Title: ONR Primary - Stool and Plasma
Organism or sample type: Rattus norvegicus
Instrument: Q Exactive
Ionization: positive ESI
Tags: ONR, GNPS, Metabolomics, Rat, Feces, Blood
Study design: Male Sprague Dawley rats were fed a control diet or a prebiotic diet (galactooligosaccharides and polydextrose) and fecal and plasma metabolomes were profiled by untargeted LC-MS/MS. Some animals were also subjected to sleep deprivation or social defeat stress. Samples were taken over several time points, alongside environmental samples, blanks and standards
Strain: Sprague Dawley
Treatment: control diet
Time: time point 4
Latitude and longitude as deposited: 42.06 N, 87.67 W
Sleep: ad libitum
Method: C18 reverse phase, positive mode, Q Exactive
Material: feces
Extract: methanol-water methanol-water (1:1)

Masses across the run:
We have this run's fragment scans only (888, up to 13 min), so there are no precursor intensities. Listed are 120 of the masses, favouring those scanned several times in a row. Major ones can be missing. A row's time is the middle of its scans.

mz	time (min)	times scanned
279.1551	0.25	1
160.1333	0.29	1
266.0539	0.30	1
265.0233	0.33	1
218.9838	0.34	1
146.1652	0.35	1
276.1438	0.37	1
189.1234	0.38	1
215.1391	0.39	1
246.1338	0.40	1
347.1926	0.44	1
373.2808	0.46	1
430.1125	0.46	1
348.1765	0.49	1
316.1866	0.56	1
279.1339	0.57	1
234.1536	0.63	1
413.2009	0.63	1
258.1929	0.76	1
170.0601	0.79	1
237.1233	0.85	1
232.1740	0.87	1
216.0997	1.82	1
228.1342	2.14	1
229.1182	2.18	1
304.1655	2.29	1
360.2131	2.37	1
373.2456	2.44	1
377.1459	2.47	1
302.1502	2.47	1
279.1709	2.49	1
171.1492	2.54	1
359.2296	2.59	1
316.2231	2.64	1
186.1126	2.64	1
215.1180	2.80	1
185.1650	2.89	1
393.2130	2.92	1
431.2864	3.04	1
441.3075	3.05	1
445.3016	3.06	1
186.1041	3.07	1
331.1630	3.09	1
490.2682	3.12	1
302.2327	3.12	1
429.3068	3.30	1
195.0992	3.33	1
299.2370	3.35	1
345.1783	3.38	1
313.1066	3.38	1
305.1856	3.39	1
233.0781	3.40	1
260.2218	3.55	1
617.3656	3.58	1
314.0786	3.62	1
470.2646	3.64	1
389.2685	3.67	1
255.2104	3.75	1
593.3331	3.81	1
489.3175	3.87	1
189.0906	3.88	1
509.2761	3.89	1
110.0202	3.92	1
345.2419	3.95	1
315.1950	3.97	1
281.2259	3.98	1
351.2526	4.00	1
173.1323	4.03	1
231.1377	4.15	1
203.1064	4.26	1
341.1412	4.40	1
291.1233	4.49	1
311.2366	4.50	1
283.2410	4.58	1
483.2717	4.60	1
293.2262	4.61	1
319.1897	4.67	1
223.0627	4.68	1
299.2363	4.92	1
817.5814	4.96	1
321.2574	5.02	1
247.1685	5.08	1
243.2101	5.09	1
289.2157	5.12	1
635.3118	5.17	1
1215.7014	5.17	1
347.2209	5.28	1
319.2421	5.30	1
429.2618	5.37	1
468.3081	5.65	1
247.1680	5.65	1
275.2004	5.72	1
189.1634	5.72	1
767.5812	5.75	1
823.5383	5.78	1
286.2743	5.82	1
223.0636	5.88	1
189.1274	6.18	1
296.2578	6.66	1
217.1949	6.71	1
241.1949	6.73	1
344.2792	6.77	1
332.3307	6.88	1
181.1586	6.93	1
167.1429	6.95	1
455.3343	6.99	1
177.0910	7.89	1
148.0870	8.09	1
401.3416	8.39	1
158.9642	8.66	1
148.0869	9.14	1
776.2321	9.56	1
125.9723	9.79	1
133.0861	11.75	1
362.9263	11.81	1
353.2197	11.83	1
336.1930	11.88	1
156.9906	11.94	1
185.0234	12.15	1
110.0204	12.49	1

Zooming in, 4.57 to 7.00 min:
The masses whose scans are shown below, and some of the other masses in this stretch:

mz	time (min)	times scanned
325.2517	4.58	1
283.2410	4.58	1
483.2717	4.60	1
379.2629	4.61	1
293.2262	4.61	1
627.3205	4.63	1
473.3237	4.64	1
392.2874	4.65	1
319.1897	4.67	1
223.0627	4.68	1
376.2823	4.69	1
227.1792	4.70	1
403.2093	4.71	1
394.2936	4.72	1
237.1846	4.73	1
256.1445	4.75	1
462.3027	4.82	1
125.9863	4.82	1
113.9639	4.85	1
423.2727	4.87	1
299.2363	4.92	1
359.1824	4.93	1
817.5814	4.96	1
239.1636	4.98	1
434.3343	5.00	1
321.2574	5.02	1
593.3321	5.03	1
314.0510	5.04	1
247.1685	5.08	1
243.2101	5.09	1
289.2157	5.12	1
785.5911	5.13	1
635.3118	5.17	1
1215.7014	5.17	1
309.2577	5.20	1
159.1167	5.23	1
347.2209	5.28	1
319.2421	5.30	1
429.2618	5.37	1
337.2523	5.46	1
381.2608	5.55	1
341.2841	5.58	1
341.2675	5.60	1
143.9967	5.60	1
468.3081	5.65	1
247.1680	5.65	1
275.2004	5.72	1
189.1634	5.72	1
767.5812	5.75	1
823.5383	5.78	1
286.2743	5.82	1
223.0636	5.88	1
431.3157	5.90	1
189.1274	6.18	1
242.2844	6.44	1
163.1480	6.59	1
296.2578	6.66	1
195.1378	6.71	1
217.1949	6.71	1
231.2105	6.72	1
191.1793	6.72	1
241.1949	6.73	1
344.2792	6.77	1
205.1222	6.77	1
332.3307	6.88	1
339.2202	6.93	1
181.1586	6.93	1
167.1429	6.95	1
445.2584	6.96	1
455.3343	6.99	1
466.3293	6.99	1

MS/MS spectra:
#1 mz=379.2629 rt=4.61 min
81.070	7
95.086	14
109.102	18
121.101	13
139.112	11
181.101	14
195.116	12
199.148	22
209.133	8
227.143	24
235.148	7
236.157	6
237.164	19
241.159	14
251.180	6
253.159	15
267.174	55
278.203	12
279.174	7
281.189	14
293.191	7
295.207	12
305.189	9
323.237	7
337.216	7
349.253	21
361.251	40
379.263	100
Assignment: Mass differences fit CH2O to 349.253, C3H6 to 337.216. Low-mass fragments fit 121.101 C9H13+, 109.102 C8H13+, 95.086 C7H11+, 81.070 C6H9+. No formula scored well. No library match.

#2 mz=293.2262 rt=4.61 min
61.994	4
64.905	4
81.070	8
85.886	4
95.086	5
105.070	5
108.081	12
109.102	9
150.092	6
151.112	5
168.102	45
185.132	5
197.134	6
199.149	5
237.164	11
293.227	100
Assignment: Tentative composition C22H29+. Another ion of the same compound would help confirm this.

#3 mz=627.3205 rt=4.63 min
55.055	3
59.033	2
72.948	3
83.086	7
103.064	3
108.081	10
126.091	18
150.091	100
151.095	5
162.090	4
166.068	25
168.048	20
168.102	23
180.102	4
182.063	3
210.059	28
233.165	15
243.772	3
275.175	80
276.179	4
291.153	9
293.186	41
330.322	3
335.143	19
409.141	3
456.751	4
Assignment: Likely formula C33H46N4O6S ([M+H]+, ion C33H47N4O6S+). Estimated probability 0.81.
Peak formulas, by exact mass:
  83.086 C6H11+
  108.081 C7H10N+
  126.091 C7H12NO+
  150.091 C9H12NO+
  166.068 C9H12NS+
  168.048 C8H10NOS+
  168.102 C9H14NO2+
  210.059 C10H12NO2S+
  233.165 C14H21N2O+
  275.175 C16H23N2O2+
  291.153 C16H23N2OS+
  293.186 C16H25N2O3+

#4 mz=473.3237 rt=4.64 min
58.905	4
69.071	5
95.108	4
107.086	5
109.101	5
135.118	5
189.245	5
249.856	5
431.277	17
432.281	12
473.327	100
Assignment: Likely formula C27H46O5 ([M+Na]+, ion C27H46NaO5+). A better scan would help confirm this. Estimated probability 0.91.
Peak formulas, by exact mass:
  69.071 C5H9+
  107.086 C8H11+
  109.101 C8H13+
  135.118 C10H15+
  431.277 C24H40NaO5+
  473.327 C27H46NaO5+ precursor

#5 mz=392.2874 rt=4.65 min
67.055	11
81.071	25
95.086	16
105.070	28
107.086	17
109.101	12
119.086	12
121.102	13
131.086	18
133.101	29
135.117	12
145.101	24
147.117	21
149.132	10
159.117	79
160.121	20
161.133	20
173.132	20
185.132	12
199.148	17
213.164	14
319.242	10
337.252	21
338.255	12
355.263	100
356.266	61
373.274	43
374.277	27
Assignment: Composition C24H39O4+; not identified further. Estimated probability 0.97. Likely class: Steroids and steroid derivatives. The selected precursor is its M+1 isotope peak.

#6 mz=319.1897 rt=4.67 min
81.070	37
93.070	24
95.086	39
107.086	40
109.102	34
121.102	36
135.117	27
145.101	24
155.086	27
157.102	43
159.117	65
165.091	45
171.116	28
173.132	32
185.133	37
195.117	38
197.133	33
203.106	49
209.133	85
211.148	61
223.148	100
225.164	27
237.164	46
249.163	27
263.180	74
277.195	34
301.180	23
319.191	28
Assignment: Tentative composition C19H27O4+. Estimated probability 0.78.
Peak formulas, by exact mass:
  81.070 C6H9+
  93.070 C7H9+
  95.086 C7H11+
  107.086 C8H11+
  109.102 C8H13+
  121.102 C9H13+
  135.117 C10H15+
  145.101 C11H13+
  155.086 C12H11+
  157.102 C12H13+
  159.117 C12H15+
  165.091 C10H13O2+
  171.116 C13H15+
  173.132 C13H17+
  185.133 C14H17+
  197.133 C15H17+
  203.106 C13H15O2+
  209.133 C16H17+
  211.148 C16H19+
  223.148 C17H19+
  225.164 C17H21+
  237.164 C18H21+
  301.180 C19H25O3+
  319.191 C19H27O4+ precursor

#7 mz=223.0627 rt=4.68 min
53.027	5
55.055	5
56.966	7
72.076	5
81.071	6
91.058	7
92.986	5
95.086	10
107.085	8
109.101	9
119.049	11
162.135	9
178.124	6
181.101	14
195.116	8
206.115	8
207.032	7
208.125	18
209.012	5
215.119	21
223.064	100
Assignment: Low-mass fragments fit 107.085 C8H11+, 95.086 C7H11+, 81.071 C6H9+, 55.055 C4H7+. No formula scored well. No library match.

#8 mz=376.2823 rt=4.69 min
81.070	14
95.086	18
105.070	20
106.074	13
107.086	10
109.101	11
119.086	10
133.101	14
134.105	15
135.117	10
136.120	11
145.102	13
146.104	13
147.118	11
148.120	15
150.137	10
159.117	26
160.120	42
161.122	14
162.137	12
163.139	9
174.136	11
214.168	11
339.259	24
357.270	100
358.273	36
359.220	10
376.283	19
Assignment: Tentative composition C23H38NO3+. Some main peaks are unassigned, so the spectrum may be mixed.

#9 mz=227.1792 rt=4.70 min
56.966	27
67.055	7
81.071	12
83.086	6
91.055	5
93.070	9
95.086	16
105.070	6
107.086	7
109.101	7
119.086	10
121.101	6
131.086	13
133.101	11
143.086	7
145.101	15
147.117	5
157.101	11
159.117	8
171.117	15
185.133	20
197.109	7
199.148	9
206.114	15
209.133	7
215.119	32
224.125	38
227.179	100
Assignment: Tentative composition C17H23+. Estimated probability 0.65.
Peak formulas, by exact mass:
  67.055 C5H7+
  81.071 C6H9+
  83.086 C6H11+
  91.055 C7H7+
  93.070 C7H9+
  95.086 C7H11+
  105.070 C8H9+
  107.086 C8H11+
  109.101 C8H13+
  119.086 C9H11+
  121.101 C9H13+
  131.086 C10H11+
  133.101 C10H13+
  143.086 C11H11+
  145.101 C11H13+
  147.117 C11H15+
  157.101 C12H13+
  159.117 C12H15+
  171.117 C13H15+
  185.133 C14H17+
  199.148 C15H19+
  227.179 C17H23+ precursor

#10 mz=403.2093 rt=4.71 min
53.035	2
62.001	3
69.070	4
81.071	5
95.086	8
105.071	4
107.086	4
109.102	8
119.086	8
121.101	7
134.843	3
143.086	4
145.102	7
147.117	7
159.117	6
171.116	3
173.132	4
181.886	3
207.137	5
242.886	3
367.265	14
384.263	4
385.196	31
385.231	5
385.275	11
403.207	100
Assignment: Low-mass fragments fit 173.132 C13H17+, 171.116 C13H15+, 159.117 C12H15+, 147.117 C11H15+, 145.102 C11H13+, 143.086 C11H11+, 121.101 C9H13+, 119.086 C9H11+, 109.102 C8H13+, 107.086 C8H11+, 105.071 C8H9+, 95.086 C7H11+, 81.071 C6H9+, 69.070 C5H9+. No formula scored well. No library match.

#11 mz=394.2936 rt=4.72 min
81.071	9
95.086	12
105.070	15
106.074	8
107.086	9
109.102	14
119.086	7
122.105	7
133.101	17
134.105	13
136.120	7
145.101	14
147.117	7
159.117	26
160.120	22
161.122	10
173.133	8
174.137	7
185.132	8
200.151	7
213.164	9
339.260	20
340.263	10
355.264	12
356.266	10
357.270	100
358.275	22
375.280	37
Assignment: Low-mass fragments fit 173.133 C13H17+, 159.117 C12H15+, 147.117 C11H15+, 145.101 C11H13+, 133.101 C10H13+, 119.086 C9H11+, 109.102 C8H13+, 107.086 C8H11+, 105.070 C8H9+, 95.086 C7H11+, 81.071 C6H9+. No formula scored well. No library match.

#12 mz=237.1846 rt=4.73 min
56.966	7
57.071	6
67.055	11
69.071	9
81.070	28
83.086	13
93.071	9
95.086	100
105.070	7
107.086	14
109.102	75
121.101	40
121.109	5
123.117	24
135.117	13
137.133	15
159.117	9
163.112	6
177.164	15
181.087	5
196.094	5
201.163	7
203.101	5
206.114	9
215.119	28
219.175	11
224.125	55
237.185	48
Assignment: Likely formula C15H24O2 ([M+H]+, ion C15H25O2+). Estimated probability 0.73.
Peak formulas, by exact mass:
  57.071 C4H9+
  67.055 C5H7+
  69.071 C5H9+
  81.070 C6H9+
  83.086 C6H11+
  93.071 C7H9+
  95.086 C7H11+
  105.070 C8H9+
  107.086 C8H11+
  109.102 C8H13+
  121.101 C9H13+
  123.117 C9H15+
  135.117 C10H15+
  137.133 C10H17+
  159.117 C12H15+
  163.112 C11H15O+
  177.164 C13H21+
  201.163 C15H21+
  219.175 C15H23O+
  237.185 C15H25O2+ precursor
Structure candidates for C15H24O2 [M+H]+, most likely first:
  farnesoic acid, CC(C)=CCCC(C)=CCCC(C)=CC(=O)O 10%
  CC1=C(CC2CC(=O)OC2C)C(C)(C)CCC1 3%
  3,5,6,10-tetramethylundeca-2,4,9-trienoic acid, CC(C)=CCCC(C)C(C)=CC(C)=CC(=O)O 3%
  none of these 84%

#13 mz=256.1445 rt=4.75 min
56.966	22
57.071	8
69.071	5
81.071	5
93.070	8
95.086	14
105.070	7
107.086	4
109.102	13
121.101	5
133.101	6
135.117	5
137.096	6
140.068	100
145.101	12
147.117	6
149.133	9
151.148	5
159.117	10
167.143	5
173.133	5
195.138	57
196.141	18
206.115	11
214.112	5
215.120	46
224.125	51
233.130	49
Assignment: Low-mass fragments fit 159.117 C12H15+, 149.133 C11H17+, 147.117 C11H15+, 145.101 C11H13+, 135.117 C10H15+, 133.101 C10H13+, 109.102 C8H13+, 105.070 C8H9+, 95.086 C7H11+, 93.070 C7H9+, 57.071 C4H9+. No formula scored well. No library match.

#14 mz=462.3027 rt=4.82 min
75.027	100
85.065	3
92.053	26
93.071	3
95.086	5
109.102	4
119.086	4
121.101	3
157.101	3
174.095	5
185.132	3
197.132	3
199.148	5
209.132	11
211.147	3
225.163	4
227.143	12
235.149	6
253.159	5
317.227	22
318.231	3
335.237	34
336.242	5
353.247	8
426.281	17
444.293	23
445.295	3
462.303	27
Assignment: [M+H-H2O]+ of C27H45NO4S; best candidate, uncertain: CSCCNC(=O)CCC(C)C1CCC2C3C(=O)CC4CC(O)CCC4(C)C3CC(O)C12C. Estimated probability 0.57.
Peak formulas, by exact mass:
  75.027 C3H7S+
  92.053 C3H10NS+
  95.086 C7H11+
  174.095 C8H16NOS+
  199.148 C15H19+
  209.132 C16H17+
  227.143 C16H19O+
  235.149 C18H19+
  253.159 C18H21O+
  317.227 C24H29+
  335.237 C24H31O+
  353.247 C24H33O2+
  426.281 C27H40NOS+
  444.293 C27H42NO2S+
  462.303 C27H44NO3S+ precursor
Structure candidates for C27H45NO4S [M+H-H2O]+, most likely first:
  CSCCNC(=O)CCC(C)C1CCC2C3C(=O)CC4CC(O)CCC4(C)C3CC(O)C12C 57%
  none of these 43%

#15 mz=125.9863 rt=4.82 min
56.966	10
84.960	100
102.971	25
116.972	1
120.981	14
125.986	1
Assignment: Likely calcium adduct ion: CaC3H4NO2+. Estimated probability 0.65.

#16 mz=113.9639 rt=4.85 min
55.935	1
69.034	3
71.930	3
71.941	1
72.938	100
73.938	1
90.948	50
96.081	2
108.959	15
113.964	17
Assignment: Likely iron adduct ion: FeC2H4NO+. Estimated probability 0.97.

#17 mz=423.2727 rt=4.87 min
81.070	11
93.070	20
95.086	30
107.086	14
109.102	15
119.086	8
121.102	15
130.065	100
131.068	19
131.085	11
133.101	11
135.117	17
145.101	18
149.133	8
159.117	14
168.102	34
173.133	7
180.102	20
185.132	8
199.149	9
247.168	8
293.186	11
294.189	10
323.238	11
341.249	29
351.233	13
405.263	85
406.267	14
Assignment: Likely formula C24H38O6 ([M+H]+, ion C24H39O6+). A better scan would help confirm this. Estimated probability 0.83.
Peak formulas, by exact mass:
  81.070 C6H9+
  93.070 C7H9+
  95.086 C7H11+
  107.086 C8H11+
  109.102 C8H13+
  119.086 C9H11+
  121.102 C9H13+
  131.085 C10H11+
  133.101 C10H13+
  135.117 C10H15+
  145.101 C11H13+
  149.133 C11H17+
  159.117 C12H15+
  173.133 C13H17+
  185.132 C14H17+
  199.149 C15H19+
  323.238 C23H31O+
  341.249 C23H33O2+
  351.233 C24H31O2+
  405.263 C24H37O5+

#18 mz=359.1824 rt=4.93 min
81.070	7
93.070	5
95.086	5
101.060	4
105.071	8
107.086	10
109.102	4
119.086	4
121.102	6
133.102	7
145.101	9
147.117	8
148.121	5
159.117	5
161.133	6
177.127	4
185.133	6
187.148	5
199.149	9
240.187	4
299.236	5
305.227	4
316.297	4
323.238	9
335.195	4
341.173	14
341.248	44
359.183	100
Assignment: Likely formula C19H28O5 ([M+Na]+, ion C19H28NaO5+). Estimated probability 0.76.
Peak formulas, by exact mass:
  81.070 C6H9+
  93.070 C7H9+
  95.086 C7H11+
  101.060 C5H9O2+
  105.071 C8H9+
  107.086 C8H11+
  109.102 C8H13+
  119.086 C9H11+
  121.102 C9H13+
  133.102 C10H13+
  145.101 C11H13+
  147.117 C11H15+
  159.117 C12H15+
  161.133 C12H17+
  177.127 C12H17O+
  185.133 C14H17+
  187.148 C14H19+
  199.149 C15H19+
  341.173 C19H26NaO4+
  359.183 C19H28NaO5+ precursor

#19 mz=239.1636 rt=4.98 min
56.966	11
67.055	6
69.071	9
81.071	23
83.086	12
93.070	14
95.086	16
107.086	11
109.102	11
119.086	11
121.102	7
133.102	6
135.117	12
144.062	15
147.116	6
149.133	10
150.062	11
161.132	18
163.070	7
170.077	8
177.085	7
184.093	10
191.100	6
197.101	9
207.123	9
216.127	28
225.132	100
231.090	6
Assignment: Tentative composition C14H23O3+. Some main peaks are unassigned, so the spectrum may be mixed.

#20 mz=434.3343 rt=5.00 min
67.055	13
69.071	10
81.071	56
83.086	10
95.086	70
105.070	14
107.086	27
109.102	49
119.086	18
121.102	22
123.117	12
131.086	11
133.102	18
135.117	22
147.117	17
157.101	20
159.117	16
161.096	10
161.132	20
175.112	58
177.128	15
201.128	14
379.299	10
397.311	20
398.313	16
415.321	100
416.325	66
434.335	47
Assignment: Tentative composition C27H45O4+. Estimated probability 0.85. Likely class: Steroids and steroid derivatives. The selected precursor is its M+1 isotope peak.

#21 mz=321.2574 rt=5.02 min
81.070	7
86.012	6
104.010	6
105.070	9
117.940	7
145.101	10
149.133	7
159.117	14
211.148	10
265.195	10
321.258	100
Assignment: Tentative composition C24H33+. A better scan would help confirm this. Estimated probability 0.85.
Peak formulas, by exact mass:
  81.070 C6H9+
  105.070 C8H9+
  145.101 C11H13+
  149.133 C11H17+
  159.117 C12H15+
  211.148 C16H19+
  265.195 C20H25+
  321.258 C24H33+ precursor
Structure candidates for C24H36O2 [M+H-2H2O]+, most likely first:
  CC12CCC(O)CC1=CC(O)C1C2CCC2(C)C(C3=CCCC3)CCC12 26%
  CC#CC(C)(O)C1CCC2C3CC=C4CC(O)CCC4(C)C3CCC21C 5%
  CC12CCC(C3=CCCC3)CC1=CC(O)C1C2CCC2(C)C(O)CCC12 5%
  C=CCC1(O)CC2C3CC=C4CC(O)CCC4(C)C3CCC2(C)C1=CC 3%
  none of these 61%

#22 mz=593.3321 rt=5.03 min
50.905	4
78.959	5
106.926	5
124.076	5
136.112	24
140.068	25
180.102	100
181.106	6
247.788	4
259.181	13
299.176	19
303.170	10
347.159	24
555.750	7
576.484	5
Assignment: [M+H]+ of C33H44N4O6; best candidate, uncertain: Urobilinogen, CCC1=C(C)C(Cc2[nH]c(Cc3[nH]c(CC4NC(=O)C(C)=C4CC)c(C)c3CCC(=O)O)c(CCC(=O)O)c2C)NC1=O. Estimated probability 0.59. Likely class: Tetrapyrroles and derivatives.
Peak formulas, by exact mass:
  124.076 C7H10NO+
  136.112 C9H14N+
  180.102 C10H14NO2+
  259.181 C16H23N2O+
  299.176 C18H23N2O2+
  303.170 C17H23N2O3+
Structure candidates for C33H44N4O6 [M+H]+, most likely first:
  Urobilinogen, CCC1=C(C)C(Cc2[nH]c(Cc3[nH]c(CC4NC(=O)C(C)=C4CC)c(C)c3CCC(=O)O)c(CCC(=O)O)c2C)NC1=O 59%
  CCC1=C(C)C(Cc2[nH]c(Cc3[nH]c(CC4NC(=O)C(CC)=C4C)c(C)c3CCC(=O)O)c(CCC(=O)O)c2C)NC1=O 8%
  none of these 33%

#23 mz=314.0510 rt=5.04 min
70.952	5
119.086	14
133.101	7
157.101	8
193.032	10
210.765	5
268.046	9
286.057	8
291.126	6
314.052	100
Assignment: Tentative composition C13H16NO4S2+. A better scan would help confirm this. Estimated probability 0.69.
Peak formulas, by exact mass:
  119.086 C9H11+
  133.101 C10H13+
  157.101 C12H13+
  193.032 C10H9O2S+
  268.046 C12H14NO2S2+
  286.057 C12H16NO3S2+
  314.052 C13H16NO4S2+ precursor
Structure candidates for C13H15NO4S2 [M+H]+, most likely first:
  Rentiapril, O=C(O)C1CSC(c2ccccc2O)N1C(=O)CCS 18%
  none of these 82%

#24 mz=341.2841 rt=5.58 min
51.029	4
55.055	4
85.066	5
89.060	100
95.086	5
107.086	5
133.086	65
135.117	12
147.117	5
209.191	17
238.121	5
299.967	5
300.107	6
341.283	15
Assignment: Composition C24H37O+; not identified further. A better scan would help confirm this. Some main peaks are unassigned, so the spectrum may be mixed.

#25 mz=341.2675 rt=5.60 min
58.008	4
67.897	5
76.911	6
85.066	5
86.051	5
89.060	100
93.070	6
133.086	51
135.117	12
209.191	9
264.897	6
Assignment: Likely formula C20H36O4 ([M+H]+, ion C20H37O4+). Estimated probability 0.75.
Peak formulas, by exact mass:
  85.066 C5H9O+
  93.070 C7H9+
  135.117 C10H15+
  209.191 C14H25O+

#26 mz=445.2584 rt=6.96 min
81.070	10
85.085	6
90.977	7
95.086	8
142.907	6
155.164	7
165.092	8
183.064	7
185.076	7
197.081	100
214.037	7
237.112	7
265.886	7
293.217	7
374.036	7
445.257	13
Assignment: Tentative composition C26H37O6+. A better scan would help confirm this. Estimated probability 0.85.
Peak formulas, by exact mass:
  81.070 C6H9+
  95.086 C7H11+
  165.092 C10H13O2+
  197.081 C10H13O4+
  237.112 C13H17O4+
  445.257 C26H37O6+ precursor

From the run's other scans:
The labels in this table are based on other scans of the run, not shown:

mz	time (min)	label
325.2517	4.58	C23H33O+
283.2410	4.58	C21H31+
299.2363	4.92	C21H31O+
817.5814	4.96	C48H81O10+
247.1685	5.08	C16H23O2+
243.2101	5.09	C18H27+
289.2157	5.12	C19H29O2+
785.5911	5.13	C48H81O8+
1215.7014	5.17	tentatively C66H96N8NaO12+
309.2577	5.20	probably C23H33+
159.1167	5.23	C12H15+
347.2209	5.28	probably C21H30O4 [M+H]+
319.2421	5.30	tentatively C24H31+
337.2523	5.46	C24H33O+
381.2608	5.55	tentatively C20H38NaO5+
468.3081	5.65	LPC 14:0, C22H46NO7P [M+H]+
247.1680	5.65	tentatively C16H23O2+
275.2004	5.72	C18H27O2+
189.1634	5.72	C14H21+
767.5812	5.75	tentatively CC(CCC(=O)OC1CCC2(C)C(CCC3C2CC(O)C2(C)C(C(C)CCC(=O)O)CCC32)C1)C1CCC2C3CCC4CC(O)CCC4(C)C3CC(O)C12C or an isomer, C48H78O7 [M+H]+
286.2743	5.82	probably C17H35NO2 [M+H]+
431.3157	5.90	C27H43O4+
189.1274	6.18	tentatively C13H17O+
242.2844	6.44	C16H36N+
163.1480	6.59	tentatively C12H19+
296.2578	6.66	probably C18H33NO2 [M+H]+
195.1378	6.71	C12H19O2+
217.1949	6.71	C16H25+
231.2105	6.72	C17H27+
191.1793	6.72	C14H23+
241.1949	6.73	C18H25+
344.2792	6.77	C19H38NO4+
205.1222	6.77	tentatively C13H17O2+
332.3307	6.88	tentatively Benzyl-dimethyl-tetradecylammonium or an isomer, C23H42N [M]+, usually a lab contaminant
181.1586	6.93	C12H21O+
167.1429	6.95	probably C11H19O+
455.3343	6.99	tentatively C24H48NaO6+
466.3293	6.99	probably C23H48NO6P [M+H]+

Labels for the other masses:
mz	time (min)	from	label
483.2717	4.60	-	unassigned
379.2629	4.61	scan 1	unassigned
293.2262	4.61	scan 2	tentatively C22H29+
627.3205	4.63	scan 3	probably C33H46N4O6S [M+H]+
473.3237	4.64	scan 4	probably C27H46O5 [M+Na]+
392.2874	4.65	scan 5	perhaps an isotope peak of C24H39O4+
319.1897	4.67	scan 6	tentatively C19H27O4+
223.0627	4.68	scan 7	unassigned
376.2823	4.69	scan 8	tentatively C23H38NO3+ (the spectrum may be mixed)
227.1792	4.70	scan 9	tentatively C17H23+
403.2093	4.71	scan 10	unassigned
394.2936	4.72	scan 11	unassigned
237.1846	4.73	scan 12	probably C15H24O2 [M+H]+
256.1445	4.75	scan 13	unassigned
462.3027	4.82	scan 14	tentatively CSCCNC(=O)CCC(C)C1CCC2C3C(=O)CC4CC(O)CCC4(C)C3CC(O)C12C, C27H45NO4S [M+H-H2O]+
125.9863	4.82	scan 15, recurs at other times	probably a calcium adduct ion (perhaps background, or a peak's tail)
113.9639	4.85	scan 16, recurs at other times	probably an iron adduct ion (perhaps background, or a peak's tail)
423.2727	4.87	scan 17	probably C24H38O6 [M+H]+
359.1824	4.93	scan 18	probably C19H28O5 [M+Na]+
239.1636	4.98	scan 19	tentatively C14H23O3+ (the spectrum may be mixed)
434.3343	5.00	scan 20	perhaps an isotope peak of C27H45O4+
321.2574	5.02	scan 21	tentatively C24H33+
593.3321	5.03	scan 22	tentatively Urobilinogen, C33H44N4O6 [M+H]+
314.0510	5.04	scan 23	tentatively C13H16NO4S2+
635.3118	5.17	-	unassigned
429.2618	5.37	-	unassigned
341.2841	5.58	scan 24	probably C24H37O+ (the spectrum may be mixed)
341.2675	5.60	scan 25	probably C20H36O4 [M+H]+
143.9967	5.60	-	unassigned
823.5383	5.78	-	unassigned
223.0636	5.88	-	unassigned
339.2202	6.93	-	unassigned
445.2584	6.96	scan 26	tentatively C26H37O6+